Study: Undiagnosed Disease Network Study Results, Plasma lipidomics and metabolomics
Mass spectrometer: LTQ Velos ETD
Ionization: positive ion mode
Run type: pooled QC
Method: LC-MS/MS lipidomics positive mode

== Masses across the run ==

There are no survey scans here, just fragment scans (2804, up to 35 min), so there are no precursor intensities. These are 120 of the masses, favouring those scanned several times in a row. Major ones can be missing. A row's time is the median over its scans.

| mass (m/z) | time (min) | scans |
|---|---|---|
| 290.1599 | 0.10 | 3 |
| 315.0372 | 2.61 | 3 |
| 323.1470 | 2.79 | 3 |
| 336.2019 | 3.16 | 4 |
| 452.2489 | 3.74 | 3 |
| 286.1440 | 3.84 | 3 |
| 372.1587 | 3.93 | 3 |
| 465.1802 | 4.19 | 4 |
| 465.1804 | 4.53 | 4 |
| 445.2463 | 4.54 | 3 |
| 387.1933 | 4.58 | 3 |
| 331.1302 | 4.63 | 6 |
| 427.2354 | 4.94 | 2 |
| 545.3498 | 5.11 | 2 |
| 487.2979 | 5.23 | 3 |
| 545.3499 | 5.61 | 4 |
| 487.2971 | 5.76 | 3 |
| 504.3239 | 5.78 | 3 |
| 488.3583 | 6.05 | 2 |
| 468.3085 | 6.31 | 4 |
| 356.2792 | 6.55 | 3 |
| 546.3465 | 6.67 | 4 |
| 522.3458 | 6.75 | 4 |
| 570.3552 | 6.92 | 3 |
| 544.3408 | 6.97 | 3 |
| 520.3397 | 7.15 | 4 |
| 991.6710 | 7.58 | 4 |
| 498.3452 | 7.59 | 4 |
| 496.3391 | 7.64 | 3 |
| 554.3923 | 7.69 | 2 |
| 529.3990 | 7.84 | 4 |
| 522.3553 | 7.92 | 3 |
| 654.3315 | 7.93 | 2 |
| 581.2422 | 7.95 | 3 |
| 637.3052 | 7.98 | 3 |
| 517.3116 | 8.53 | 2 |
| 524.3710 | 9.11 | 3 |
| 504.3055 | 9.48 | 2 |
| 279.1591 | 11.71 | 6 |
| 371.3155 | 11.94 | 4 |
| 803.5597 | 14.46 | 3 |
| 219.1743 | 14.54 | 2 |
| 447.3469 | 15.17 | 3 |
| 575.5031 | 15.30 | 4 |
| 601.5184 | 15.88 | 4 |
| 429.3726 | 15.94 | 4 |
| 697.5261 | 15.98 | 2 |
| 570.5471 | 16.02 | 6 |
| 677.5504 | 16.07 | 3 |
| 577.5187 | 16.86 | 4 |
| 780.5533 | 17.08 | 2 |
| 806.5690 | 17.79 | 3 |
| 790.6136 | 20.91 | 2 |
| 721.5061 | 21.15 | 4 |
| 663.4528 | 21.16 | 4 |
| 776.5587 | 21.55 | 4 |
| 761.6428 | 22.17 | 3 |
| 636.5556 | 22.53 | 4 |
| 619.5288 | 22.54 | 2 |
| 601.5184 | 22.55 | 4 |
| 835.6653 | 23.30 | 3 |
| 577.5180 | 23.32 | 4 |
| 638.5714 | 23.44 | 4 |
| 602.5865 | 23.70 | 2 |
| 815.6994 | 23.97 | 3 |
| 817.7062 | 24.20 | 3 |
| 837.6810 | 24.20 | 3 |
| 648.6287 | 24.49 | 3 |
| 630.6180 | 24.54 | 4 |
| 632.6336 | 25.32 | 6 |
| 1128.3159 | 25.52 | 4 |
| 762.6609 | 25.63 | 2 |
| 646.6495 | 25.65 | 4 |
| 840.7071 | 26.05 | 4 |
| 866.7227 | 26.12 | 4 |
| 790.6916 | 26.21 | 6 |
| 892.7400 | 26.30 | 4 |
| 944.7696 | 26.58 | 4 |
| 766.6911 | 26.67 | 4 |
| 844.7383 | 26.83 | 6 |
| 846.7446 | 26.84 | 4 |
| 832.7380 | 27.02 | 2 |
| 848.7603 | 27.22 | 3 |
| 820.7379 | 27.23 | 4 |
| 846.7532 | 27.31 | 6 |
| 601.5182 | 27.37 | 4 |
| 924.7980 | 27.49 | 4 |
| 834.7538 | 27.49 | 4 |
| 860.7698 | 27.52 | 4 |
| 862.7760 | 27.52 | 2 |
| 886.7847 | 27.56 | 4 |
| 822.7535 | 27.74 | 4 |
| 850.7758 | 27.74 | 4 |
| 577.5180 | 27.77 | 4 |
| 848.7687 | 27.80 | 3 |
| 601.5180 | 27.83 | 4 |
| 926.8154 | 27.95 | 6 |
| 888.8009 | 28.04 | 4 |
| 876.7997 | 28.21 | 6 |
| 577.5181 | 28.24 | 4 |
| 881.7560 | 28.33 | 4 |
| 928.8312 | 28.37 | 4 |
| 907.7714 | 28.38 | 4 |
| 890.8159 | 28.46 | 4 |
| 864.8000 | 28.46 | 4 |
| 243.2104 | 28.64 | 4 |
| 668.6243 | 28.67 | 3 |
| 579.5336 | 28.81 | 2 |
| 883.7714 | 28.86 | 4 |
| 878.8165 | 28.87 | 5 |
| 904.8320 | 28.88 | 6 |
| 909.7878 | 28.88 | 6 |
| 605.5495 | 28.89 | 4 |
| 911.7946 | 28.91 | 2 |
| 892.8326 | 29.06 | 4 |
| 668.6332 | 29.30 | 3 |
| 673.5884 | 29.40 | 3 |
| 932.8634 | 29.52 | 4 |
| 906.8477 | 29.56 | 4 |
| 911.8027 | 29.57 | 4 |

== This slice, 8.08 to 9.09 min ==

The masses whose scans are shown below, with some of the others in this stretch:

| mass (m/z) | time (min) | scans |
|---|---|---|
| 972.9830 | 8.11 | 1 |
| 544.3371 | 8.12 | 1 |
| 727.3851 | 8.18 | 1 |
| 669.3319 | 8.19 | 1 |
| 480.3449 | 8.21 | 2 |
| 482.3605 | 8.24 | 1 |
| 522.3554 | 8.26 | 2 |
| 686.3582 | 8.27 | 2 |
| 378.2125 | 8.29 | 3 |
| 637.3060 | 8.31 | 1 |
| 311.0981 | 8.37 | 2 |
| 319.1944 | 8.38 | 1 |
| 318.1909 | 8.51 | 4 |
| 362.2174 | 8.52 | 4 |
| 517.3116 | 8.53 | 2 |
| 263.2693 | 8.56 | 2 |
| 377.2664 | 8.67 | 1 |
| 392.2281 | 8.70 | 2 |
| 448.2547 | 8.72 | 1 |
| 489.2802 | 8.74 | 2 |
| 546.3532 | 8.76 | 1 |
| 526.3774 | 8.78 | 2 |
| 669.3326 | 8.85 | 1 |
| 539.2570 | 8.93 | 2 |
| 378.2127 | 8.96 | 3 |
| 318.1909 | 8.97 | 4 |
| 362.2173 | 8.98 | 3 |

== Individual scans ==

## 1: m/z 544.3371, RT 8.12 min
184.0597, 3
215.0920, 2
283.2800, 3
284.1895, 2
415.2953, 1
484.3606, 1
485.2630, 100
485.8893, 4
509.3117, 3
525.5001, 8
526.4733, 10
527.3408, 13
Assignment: Best ion formula, uncertain: C26H52NNaO7P+. Class: Glycerophospholipids.

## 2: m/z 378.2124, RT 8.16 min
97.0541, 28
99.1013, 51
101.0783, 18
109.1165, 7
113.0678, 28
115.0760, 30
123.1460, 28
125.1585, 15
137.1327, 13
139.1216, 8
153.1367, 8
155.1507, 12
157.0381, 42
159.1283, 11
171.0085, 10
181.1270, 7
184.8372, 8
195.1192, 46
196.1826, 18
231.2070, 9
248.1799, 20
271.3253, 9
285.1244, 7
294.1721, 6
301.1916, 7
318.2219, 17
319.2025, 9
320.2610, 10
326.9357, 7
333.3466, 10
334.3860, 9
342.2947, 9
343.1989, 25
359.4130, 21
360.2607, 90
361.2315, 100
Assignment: Low-mass fragments fit 137.1327 C10H17+, 115.0760 C6H11O2+.

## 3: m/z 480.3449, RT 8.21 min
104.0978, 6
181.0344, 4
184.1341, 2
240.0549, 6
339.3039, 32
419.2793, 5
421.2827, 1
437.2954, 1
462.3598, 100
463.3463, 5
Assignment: The ion is C24H51NO6P+. This scan alone may not settle the call. Much of the strong signal is not assigned to this ion.

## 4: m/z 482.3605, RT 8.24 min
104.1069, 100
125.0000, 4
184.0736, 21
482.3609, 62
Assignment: Likely the lipid LPC O-16:0 (C24H52NO6P, [M+H]+).

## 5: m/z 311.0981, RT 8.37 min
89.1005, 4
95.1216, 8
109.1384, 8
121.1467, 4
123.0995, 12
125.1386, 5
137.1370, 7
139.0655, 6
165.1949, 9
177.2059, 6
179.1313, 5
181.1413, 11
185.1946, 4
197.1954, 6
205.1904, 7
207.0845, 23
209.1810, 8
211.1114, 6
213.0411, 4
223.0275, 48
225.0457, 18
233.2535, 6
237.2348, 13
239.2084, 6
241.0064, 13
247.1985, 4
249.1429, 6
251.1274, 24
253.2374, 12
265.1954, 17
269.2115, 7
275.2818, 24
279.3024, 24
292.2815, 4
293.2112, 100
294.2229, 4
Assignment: Reads as siloxane background ion. This scan alone may not settle the call.

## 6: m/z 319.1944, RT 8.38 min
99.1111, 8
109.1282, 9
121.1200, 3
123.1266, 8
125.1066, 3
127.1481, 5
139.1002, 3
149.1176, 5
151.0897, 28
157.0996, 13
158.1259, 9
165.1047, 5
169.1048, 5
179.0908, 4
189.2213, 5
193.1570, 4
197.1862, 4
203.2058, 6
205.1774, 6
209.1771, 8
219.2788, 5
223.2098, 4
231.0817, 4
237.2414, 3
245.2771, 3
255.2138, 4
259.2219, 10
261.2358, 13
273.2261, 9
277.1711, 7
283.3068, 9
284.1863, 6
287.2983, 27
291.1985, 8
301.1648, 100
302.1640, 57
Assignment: Best ion formula, uncertain: C15H28NO6+. The selected precursor is its M+1 isotope peak.

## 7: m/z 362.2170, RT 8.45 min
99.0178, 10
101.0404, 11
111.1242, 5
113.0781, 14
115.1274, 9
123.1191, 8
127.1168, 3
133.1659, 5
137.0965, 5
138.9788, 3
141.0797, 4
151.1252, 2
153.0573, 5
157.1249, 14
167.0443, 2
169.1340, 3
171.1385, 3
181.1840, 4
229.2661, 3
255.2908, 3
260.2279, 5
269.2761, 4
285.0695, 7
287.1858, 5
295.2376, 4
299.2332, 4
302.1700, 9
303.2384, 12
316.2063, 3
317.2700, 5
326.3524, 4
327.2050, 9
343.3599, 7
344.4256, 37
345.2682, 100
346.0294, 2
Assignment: The ion is C17H32NO7+. This scan alone may not settle the call. Much of the strong signal is not assigned to this ion.

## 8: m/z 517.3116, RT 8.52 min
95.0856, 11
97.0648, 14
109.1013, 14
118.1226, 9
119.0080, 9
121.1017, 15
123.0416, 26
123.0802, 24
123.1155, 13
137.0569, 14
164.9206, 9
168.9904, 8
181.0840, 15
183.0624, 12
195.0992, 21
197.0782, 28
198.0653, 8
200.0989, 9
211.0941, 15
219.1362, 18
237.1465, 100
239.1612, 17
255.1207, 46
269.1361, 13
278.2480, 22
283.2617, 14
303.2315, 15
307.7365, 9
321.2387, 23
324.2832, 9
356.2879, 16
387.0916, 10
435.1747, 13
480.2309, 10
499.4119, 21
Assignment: Low-mass fragments fit 121.1017 C9H13+, 118.1226 C6H16NO+, 109.1013 C8H13+, 97.0648 C6H9O+, 95.0856 C7H11+.

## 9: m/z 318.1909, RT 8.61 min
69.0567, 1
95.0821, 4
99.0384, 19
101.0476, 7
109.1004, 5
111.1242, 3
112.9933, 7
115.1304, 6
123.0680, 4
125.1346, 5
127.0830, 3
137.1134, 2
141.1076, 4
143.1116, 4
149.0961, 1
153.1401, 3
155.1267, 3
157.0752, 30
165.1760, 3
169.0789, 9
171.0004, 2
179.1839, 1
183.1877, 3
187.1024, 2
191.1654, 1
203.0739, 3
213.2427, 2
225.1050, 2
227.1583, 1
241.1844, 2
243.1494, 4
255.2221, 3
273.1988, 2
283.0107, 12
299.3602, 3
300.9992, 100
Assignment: The ion is C15H28NO6+. This scan alone may not settle the call. Much of the strong signal is not assigned to this ion.

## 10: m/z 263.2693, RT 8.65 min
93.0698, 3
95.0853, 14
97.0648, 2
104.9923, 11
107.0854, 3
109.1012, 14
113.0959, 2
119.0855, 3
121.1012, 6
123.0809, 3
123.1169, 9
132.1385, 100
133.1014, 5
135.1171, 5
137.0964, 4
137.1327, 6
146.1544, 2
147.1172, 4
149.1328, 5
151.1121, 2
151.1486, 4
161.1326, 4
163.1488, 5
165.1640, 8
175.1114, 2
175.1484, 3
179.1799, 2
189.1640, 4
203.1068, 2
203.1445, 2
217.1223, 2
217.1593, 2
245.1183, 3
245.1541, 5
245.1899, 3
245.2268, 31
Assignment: Assigned ions: 132.1385 C7H18NO+, 95.0853 C7H11+. Best ion formula, uncertain: C14H35N2O2+.

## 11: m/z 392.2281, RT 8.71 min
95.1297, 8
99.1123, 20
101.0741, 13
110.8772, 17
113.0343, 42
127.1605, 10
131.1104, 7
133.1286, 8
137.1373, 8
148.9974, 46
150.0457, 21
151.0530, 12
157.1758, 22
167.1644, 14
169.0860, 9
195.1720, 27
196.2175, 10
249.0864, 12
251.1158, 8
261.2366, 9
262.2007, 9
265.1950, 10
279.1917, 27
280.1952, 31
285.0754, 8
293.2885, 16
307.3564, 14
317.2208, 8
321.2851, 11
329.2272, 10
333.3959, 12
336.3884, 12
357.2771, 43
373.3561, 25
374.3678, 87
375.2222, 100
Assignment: Best ion formula, uncertain: C18H34NO8+. This scan alone may not settle the call. Much of the strong signal is not assigned to this ion.

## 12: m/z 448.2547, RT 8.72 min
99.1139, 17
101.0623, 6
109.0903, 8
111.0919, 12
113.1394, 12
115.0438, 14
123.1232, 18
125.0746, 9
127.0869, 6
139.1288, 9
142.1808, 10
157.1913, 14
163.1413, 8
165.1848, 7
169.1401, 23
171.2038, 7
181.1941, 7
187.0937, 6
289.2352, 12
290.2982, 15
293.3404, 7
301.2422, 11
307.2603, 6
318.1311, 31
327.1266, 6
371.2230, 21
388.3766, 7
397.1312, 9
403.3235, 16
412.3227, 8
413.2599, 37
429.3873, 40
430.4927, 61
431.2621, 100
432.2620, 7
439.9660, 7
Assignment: Low-mass fragments fit 127.0869 C6H11N2O+, 111.0919 C6H11N2+.

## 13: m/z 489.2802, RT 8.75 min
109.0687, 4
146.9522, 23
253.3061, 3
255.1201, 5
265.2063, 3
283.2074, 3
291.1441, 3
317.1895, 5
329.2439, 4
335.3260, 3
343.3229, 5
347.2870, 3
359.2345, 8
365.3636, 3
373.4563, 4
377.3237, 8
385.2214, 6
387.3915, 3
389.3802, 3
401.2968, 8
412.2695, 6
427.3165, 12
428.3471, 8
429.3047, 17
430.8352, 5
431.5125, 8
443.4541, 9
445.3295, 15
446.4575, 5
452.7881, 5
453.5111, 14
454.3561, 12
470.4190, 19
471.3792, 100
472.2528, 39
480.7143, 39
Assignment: Best ion formula, uncertain: C26H42NaO7+. This scan alone may not settle the call. Much of the strong signal is not assigned to this ion.

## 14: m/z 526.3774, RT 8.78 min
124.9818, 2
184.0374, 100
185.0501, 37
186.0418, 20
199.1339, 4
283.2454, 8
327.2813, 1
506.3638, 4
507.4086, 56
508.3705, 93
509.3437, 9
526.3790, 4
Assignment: Best ion formula, uncertain: C26H55NO7P+. The selected precursor is its M+2 isotope peak.

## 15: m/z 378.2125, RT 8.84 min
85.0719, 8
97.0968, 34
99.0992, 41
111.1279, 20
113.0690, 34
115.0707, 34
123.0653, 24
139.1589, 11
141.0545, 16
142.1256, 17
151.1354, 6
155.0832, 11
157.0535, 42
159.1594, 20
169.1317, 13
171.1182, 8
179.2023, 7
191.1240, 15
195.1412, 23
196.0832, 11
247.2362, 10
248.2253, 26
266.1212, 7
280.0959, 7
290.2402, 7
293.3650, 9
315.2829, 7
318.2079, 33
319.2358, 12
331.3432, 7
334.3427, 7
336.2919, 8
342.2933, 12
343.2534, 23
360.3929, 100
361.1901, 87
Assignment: Best ion formula, uncertain: C17H32NO8+. This scan alone may not settle the call. Much of the strong signal is not assigned to this ion.

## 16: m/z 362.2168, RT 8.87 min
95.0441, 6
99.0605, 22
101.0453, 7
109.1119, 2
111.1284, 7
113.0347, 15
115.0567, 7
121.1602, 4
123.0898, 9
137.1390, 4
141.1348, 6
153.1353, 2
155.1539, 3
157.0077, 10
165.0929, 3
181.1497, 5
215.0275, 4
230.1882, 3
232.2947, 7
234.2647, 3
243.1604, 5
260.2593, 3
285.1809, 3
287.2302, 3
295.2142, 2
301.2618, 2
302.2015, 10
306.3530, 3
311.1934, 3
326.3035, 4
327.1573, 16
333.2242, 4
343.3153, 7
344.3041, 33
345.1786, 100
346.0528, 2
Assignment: The ion is C17H32NO7+. This scan alone may not settle the call.

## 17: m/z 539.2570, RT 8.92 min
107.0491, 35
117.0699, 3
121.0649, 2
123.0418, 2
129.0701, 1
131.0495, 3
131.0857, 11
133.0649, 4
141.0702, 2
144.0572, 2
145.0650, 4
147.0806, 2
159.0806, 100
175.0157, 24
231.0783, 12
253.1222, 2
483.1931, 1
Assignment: Low-mass fragments fit 131.0857 C10H11+, 107.0491 C7H7O+.

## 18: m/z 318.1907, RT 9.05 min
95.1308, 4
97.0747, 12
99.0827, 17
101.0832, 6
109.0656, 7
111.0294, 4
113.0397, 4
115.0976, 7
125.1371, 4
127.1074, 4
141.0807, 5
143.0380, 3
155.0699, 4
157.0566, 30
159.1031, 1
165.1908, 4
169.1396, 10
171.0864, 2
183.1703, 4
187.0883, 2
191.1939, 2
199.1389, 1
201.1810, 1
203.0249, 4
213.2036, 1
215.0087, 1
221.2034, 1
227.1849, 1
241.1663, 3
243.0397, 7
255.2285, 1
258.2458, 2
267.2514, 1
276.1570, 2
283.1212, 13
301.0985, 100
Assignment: The ion is C15H28NO6+. This scan alone may not settle the call. Much of the strong signal is not assigned to this ion.

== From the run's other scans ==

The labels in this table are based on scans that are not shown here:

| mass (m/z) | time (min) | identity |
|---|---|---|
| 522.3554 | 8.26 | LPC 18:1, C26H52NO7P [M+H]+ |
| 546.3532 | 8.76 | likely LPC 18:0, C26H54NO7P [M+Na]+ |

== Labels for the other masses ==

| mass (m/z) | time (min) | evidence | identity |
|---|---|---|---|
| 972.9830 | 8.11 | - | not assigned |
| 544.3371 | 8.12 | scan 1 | tentatively C26H52NNaO7P+ |
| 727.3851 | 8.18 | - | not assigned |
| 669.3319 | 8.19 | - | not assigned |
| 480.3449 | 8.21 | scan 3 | probably C24H51NO6P+ (the spectrum may be mixed) |
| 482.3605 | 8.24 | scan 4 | likely LPC O-16:0, C24H52NO6P [M+H]+ |
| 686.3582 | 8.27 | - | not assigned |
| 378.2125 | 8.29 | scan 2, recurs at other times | not assigned (perhaps background, or a peak's tail) |
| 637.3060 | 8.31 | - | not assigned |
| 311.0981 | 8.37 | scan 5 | probably a siloxane background ion |
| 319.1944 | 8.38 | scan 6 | perhaps an isotope peak of C15H28NO6+ |
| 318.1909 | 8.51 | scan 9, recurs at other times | probably C15H28NO6+ (the spectrum may be mixed) (perhaps background, or a peak's tail) |
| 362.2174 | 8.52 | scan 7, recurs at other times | probably C17H32NO7+ (the spectrum may be mixed) (perhaps background, or a peak's tail) |
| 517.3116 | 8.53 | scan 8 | not assigned |
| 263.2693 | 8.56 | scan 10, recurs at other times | tentatively C14H35N2O2+ (perhaps background, or a peak's tail) |
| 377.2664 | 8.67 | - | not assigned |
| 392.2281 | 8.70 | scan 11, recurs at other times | tentatively C18H34NO8+ (the spectrum may be mixed) (perhaps background, or a peak's tail) |
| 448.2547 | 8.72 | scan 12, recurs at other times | not assigned (perhaps background, or a peak's tail) |
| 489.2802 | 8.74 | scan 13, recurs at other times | tentatively C26H42NaO7+ (the spectrum may be mixed) (perhaps background, or a peak's tail) |
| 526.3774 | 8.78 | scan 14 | perhaps an isotope peak of C26H55NO7P+ |
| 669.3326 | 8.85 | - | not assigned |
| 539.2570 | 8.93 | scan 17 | not assigned |
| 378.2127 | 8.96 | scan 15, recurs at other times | tentatively C17H32NO8+ (the spectrum may be mixed) (perhaps background, or a peak's tail) |
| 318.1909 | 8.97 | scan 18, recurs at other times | probably C15H28NO6+ (the spectrum may be mixed) (perhaps background, or a peak's tail) |
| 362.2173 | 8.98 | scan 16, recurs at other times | probably C17H32NO7+ (perhaps background, or a peak's tail) |